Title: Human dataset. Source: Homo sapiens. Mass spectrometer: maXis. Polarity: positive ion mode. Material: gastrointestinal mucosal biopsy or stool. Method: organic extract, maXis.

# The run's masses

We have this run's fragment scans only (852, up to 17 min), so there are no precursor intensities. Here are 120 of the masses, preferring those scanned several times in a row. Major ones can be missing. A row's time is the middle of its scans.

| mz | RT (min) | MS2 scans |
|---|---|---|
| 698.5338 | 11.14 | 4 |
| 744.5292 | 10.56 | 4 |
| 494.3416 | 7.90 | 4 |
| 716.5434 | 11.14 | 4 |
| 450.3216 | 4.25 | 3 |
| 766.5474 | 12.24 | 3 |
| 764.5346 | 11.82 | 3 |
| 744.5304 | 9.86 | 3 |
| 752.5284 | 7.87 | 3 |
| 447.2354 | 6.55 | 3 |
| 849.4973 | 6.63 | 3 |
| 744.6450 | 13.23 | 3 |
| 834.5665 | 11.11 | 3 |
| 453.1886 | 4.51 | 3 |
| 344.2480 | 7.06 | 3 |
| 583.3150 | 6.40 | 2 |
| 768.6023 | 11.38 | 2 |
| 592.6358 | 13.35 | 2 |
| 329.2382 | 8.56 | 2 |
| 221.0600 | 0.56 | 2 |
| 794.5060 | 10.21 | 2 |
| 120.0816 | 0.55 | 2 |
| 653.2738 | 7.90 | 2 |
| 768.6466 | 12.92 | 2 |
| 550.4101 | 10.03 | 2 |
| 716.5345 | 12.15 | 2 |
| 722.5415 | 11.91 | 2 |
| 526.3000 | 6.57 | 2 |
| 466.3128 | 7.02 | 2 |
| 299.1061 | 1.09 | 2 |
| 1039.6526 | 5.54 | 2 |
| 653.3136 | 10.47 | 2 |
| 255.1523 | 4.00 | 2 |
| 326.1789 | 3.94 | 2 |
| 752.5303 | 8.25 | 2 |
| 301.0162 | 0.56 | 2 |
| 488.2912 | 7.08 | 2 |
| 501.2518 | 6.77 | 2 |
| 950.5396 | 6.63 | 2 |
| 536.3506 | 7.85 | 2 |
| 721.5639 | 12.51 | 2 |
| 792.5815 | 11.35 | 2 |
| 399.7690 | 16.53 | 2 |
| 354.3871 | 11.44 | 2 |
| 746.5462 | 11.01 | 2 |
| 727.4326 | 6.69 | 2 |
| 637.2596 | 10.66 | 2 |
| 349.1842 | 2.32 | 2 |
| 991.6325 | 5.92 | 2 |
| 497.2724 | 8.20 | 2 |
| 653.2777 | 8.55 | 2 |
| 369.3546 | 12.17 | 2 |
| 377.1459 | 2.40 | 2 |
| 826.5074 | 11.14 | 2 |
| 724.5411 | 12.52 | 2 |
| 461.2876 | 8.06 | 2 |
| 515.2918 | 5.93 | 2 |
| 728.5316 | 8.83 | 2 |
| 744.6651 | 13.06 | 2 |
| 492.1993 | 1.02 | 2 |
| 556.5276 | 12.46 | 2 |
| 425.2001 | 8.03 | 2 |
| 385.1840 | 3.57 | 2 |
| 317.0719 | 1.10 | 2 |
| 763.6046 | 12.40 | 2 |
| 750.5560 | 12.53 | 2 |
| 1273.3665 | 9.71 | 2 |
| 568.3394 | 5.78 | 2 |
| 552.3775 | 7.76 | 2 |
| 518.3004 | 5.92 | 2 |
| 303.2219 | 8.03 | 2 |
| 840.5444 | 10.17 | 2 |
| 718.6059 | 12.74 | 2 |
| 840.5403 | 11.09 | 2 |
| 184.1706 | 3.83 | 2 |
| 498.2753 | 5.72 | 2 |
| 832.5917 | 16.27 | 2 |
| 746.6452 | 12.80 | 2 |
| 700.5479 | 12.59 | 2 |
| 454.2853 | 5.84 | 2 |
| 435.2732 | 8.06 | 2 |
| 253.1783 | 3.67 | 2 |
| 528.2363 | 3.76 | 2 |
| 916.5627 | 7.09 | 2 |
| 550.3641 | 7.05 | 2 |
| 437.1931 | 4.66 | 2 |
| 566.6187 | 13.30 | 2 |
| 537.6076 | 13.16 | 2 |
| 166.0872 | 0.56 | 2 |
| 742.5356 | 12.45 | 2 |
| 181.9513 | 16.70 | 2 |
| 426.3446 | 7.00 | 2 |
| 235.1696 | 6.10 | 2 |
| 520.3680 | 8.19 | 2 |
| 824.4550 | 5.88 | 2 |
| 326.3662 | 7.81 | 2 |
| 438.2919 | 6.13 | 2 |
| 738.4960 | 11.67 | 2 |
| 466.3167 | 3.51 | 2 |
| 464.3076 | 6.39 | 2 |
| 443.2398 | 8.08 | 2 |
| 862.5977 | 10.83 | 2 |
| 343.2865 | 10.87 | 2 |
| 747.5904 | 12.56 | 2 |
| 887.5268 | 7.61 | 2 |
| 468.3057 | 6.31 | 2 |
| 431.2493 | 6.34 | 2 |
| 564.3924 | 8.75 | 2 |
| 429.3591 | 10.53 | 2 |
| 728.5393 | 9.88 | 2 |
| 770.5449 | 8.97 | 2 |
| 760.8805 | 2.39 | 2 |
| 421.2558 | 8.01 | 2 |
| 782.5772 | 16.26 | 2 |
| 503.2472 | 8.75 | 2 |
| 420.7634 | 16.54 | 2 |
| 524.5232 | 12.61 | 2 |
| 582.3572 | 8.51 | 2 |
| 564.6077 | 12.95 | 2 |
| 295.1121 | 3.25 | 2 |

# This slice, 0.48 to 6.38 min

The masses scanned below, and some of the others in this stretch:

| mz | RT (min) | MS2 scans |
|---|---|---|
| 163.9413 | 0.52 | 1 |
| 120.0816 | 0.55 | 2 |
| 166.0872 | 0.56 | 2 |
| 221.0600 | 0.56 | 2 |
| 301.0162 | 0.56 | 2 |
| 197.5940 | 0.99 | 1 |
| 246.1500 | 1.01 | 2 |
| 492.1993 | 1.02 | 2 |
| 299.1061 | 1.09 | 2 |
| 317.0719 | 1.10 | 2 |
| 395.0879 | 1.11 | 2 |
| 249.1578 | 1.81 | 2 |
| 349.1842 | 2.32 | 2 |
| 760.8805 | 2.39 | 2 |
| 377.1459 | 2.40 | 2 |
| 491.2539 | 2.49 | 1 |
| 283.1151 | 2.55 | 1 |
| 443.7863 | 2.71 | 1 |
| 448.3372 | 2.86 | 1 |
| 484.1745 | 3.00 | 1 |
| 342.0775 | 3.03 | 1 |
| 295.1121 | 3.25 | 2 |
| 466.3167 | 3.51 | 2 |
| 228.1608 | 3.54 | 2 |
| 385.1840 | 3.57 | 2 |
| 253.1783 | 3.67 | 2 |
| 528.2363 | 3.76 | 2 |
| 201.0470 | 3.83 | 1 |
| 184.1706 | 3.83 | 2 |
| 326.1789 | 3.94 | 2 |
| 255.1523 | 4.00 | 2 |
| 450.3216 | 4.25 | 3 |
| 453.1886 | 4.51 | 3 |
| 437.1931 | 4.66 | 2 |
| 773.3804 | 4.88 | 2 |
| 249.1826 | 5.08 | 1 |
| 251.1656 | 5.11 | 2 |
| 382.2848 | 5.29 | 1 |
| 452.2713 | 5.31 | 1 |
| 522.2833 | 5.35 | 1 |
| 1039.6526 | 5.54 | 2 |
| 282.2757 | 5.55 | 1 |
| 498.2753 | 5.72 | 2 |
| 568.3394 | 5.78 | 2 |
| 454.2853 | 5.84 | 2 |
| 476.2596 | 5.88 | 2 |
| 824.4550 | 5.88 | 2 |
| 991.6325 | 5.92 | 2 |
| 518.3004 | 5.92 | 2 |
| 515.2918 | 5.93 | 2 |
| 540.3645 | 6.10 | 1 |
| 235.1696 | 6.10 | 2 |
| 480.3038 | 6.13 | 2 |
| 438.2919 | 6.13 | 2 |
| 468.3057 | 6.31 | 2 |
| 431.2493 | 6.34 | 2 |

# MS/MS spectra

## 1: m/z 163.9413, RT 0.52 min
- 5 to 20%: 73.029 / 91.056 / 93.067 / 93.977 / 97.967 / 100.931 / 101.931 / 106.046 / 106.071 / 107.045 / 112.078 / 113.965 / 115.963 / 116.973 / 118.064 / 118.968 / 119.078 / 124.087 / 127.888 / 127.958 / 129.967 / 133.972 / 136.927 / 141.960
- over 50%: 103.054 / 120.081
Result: No confident formula. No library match.

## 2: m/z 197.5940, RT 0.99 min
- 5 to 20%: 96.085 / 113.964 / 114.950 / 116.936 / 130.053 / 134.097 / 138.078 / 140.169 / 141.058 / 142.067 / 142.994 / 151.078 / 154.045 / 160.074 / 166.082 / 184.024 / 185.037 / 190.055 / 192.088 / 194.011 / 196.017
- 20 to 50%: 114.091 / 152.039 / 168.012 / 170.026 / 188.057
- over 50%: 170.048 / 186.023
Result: No confident formula. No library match.

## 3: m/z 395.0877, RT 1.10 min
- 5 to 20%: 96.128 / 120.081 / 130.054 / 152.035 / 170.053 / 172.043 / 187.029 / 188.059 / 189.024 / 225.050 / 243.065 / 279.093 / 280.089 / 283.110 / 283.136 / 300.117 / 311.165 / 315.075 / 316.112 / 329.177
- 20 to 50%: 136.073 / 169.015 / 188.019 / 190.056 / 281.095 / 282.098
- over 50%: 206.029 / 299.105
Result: By mass alone: 120.081 C8H10N+. No confident formula. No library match.

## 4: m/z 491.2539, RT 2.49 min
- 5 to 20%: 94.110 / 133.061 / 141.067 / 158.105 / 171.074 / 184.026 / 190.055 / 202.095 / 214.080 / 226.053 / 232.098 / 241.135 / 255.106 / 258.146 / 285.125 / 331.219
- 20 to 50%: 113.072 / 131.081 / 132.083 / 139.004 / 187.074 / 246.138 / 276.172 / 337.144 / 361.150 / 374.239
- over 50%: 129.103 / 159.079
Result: By mass alone: 129.103 C6H13N2O+, 113.072 C5H9N2O+. No confident formula. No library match.

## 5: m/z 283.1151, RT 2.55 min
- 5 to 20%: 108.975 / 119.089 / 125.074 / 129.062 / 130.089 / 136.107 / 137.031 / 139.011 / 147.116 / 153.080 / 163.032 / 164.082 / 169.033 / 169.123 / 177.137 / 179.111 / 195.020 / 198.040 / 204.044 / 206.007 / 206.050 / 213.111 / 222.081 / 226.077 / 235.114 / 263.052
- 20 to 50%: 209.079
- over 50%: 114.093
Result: By mass alone: 169.123 C10H17O2+, 147.116 C11H15+. No confident formula. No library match.

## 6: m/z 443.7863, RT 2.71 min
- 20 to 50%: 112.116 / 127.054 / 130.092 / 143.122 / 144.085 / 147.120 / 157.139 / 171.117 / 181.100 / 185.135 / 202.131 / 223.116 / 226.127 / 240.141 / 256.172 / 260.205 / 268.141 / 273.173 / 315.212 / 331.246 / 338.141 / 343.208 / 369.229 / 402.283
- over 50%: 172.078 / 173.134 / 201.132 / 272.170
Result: By mass alone: 171.117 C13H15+, 127.054 C10H7+. No confident formula. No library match.

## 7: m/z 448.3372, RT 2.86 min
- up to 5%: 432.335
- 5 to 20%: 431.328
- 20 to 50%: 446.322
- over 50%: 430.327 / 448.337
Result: Losses from the precursor: H2O to 430.327. Formula candidates: C22H46N3O6+ 0.13. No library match.

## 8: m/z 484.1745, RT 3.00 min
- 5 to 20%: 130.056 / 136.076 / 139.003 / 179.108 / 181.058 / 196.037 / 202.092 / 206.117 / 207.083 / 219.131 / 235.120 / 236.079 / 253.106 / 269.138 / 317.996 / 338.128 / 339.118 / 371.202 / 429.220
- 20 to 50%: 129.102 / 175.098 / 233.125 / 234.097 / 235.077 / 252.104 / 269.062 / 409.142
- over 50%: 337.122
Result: Losses from the precursor: C2H5NO2 to 409.142. By mass alone: 136.076 C8H10NO+. No confident formula. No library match.

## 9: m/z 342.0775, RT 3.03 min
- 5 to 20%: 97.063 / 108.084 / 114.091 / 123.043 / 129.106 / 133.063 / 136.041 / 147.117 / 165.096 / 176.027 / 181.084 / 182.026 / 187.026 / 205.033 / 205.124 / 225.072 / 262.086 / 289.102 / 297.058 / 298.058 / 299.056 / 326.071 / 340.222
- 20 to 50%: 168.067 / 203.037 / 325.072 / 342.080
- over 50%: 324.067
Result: [M+H]+ of C18H13ClFN3O, probably alpha-Hydroxymidazolam, OCc1ncc2n1-c1ccc(Cl)cc1C(c1ccccc1F)=NC2. Estimated probability 0.78. Class: Benzodiazepines.
Peak formulas, by exact mass:
- 176.027 = C7H8ClFNO+
- 225.072 = C15H10FO+
- 297.058 = C17H11ClFN2+
- 324.067 = C18H12ClFN3+
- 342.080 = C18H14ClFN3O+ precursor
Possible structures for C18H13ClFN3O [M+H]+ (probability):
- 78% alpha-Hydroxymidazolam, OCc1ncc2n1-c1ccc(Cl)cc1C(c1ccccc1F)=NC2
- 22% something else

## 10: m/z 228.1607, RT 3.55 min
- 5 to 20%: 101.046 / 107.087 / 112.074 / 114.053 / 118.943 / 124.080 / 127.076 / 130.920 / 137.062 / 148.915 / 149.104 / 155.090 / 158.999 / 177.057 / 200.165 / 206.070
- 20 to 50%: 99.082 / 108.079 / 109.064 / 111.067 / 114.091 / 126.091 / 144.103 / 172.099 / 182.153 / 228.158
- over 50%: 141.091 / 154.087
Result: Ion C12H22NO3+, likely [M+H]+ of C12H21NO3; structure open. Estimated probability 0.80.
Peak formulas, by exact mass:
- 107.087 = C8H11+
- 108.079 = C7H10N+
- 109.064 = C7H9O+
- 112.074 = C6H10NO+
- 114.053 = C5H8NO2+
- 114.091 = C6H12NO+
- 126.091 = C7H12NO+
- 127.076 = C7H11O2+
- 141.091 = C8H13O2+
- 144.103 = C7H14NO2+
- 182.153 = C11H20NO+
- 200.165 = C11H22NO2+
- 228.158 = C12H22NO3+ precursor

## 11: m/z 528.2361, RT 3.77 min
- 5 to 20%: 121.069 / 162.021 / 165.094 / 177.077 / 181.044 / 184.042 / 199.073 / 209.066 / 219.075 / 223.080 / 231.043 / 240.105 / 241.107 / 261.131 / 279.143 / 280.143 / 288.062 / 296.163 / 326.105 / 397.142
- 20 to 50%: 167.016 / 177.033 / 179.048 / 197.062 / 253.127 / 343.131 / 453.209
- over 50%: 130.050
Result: Ion formula probably C24H38N3O8S+. Estimated probability 0.77.
Peak formulas, by exact mass:
- 121.069 = C5H13OS+
- 130.050 = C5H8NO3+
- 162.021 = C5H8NO3S+
- 165.094 = C7H17O2S+
- 167.016 = C8H7O2S+
- 181.044 = C4H9N2O6+
- 184.042 = C8H10NO2S+
- 197.062 = C10H13O2S+
- 199.073 = C5H15N2O4S+
- 209.066 = C7H13O7+
- 219.075 = C11H11N2O3+
- 223.080 = C8H15O7+
- 240.105 = C12H18NO2S+
- 241.107 = C12H17O5+
- 279.143 = C12H23O7+
- 280.143 = C17H18N3O+
- 326.105 = C15H20NO5S+
- 343.131 = C15H23N2O5S+
- 397.142 = C18H25N2O6S+

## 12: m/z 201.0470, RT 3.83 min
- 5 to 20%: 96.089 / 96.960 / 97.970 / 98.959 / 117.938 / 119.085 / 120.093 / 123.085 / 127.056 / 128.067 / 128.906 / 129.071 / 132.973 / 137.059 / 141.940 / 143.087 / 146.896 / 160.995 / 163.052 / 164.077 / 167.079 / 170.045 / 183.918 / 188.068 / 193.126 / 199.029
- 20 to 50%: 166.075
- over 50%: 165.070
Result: Ion formula probably C13H10Cl+. The call may need more than this one scan. Much of the strong signal is not assigned to this ion.

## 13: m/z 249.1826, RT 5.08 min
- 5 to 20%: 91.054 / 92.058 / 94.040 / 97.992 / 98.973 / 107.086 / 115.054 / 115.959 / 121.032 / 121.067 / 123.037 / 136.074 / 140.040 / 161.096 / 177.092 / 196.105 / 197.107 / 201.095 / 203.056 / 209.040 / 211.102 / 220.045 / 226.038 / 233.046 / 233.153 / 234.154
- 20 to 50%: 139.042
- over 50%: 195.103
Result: No confident formula. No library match.

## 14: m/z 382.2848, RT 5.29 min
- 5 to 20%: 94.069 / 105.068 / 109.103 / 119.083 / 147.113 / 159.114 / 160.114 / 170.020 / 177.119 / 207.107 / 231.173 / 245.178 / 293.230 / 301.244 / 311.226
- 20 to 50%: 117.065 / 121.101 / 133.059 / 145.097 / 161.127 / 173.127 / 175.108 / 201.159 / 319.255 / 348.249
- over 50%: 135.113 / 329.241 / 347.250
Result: Losses from the precursor: H2O + NH3 to 347.250. By mass alone: 121.101 C9H13+. No confident formula. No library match.

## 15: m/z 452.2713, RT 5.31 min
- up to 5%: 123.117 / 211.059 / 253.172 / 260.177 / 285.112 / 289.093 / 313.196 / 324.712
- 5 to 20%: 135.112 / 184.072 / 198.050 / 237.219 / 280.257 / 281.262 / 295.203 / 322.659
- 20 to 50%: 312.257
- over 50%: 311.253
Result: Losses from the precursor: C2H8NO4P to 311.253. By mass alone: 135.112 C5H15N2O2+. No confident formula. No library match.

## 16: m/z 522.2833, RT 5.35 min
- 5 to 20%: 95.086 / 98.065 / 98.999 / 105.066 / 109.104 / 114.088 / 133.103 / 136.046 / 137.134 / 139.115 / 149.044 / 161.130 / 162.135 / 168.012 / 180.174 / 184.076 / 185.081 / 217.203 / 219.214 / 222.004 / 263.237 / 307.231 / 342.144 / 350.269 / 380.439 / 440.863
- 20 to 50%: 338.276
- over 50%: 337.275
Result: A weak lead: LPS 18:2, C24H44NO9P, [M+H]+. Estimated probability 0.59.
Peak formulas, by exact mass:
- 95.086 = C7H11+
- 149.044 = C5H9O5+
- 180.174 = C12H22N+
- 184.076 = C12H10NO+
- 263.237 = C18H31O+
- 337.275 = C21H37O3+
- 350.269 = C21H36NO3+

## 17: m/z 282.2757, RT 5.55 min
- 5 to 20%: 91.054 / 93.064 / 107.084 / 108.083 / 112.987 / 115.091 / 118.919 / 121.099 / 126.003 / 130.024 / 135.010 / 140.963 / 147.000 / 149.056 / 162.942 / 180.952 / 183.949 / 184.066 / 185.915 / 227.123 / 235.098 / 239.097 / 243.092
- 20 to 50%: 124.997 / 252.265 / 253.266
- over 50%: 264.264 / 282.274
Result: Losses from the precursor: H2O to 264.264, CH2O to 252.265. No confident formula. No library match.

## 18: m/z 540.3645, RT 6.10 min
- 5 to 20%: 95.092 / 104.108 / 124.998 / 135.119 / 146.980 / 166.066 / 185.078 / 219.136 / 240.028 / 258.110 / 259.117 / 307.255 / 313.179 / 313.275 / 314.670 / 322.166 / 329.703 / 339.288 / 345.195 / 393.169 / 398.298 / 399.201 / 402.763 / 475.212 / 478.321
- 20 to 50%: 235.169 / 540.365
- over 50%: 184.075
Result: A weak lead: LPC 18:0;O, C26H54NO8P, [M+H]+. Estimated probability 0.60.
Peak formulas, by exact mass:
- 104.108 = C5H14NO+
- 124.998 = C2H6O4P+
- 184.075 = C12H10NO+
- 219.136 = C14H19O2+
- 235.169 = C15H23O2+
- 313.179 = C13H30O6P+
- 313.275 = C19H37O3+
- 339.288 = C21H39O3+
- 540.365 = C26H55NO8P+ precursor

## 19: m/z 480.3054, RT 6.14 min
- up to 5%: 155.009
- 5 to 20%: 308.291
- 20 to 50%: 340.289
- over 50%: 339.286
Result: LPE 18:1, C23H46NO7P, [M+H]+; lysophosphatidylethanolamine by its class-specific fragments.
Peak formulas, by exact mass:
- 155.009 = C3H8O5P+
- 339.286 = C21H39O3+

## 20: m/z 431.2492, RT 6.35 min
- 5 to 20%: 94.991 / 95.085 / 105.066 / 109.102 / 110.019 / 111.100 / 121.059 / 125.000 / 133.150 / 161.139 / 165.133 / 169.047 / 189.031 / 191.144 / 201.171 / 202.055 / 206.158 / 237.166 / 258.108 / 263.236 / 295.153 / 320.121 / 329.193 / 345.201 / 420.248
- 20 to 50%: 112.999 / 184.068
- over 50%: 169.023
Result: By mass alone: 161.139 C6H17N4O+, 109.102 C8H13+. No confident formula. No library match.

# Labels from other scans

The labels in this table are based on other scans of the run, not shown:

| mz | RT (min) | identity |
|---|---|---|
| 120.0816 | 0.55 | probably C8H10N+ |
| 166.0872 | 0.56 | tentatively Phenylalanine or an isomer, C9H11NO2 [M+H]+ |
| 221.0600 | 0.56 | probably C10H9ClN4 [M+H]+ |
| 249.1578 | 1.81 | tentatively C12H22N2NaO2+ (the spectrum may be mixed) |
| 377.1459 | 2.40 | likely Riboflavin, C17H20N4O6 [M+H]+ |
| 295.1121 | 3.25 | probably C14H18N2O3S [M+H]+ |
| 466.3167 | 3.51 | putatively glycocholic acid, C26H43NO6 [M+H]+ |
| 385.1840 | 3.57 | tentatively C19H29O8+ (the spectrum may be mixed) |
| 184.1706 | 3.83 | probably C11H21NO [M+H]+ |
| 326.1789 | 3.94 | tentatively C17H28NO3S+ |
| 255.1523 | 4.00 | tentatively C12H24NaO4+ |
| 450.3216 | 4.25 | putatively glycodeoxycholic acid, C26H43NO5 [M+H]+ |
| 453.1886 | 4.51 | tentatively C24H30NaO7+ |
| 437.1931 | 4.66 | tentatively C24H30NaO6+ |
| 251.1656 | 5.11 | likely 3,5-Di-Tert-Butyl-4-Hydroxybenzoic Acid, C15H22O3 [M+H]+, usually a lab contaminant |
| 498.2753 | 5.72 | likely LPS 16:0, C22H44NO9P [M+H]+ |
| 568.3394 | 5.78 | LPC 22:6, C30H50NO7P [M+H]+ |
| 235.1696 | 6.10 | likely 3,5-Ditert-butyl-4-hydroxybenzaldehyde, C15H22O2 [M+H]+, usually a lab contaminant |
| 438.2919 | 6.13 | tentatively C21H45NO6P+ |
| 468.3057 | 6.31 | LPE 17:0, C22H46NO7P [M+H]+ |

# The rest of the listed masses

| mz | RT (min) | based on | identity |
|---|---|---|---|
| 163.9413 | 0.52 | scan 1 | no label |
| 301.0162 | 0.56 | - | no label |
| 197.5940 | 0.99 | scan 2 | no label |
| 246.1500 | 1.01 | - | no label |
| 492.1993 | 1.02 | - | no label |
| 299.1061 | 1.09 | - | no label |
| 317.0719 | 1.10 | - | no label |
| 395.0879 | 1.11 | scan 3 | no label |
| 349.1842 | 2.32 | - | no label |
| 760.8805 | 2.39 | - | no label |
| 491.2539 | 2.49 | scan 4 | no label |
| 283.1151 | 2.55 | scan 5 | no label |
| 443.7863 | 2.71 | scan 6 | no label |
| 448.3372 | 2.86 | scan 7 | no label |
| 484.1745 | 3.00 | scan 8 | no label |
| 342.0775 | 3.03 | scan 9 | likely alpha-Hydroxymidazolam, C18H13ClFN3O [M+H]+ |
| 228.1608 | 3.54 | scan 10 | probably C12H21NO3 [M+H]+ |
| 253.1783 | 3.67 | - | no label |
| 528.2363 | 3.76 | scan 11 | tentatively C24H38N3O8S+ |
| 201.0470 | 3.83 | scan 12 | tentatively C13H10Cl+ (the spectrum may be mixed) |
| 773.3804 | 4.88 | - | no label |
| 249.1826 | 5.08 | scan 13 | no label |
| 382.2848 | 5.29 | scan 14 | no label |
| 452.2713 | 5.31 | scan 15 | no label |
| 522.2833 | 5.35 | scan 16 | tentatively LPS 18:2, C24H44NO9P [M+H]+ |
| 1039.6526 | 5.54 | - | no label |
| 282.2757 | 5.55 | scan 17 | no label |
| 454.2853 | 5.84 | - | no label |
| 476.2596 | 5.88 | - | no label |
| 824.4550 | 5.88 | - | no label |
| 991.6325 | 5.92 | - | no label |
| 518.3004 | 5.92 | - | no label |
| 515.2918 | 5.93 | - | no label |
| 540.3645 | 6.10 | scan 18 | tentatively LPC 18:0;O, C26H54NO8P [M+H]+ |
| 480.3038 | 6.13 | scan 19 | LPE 18:1, C23H46NO7P [M+H]+ |
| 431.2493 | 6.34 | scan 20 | no label |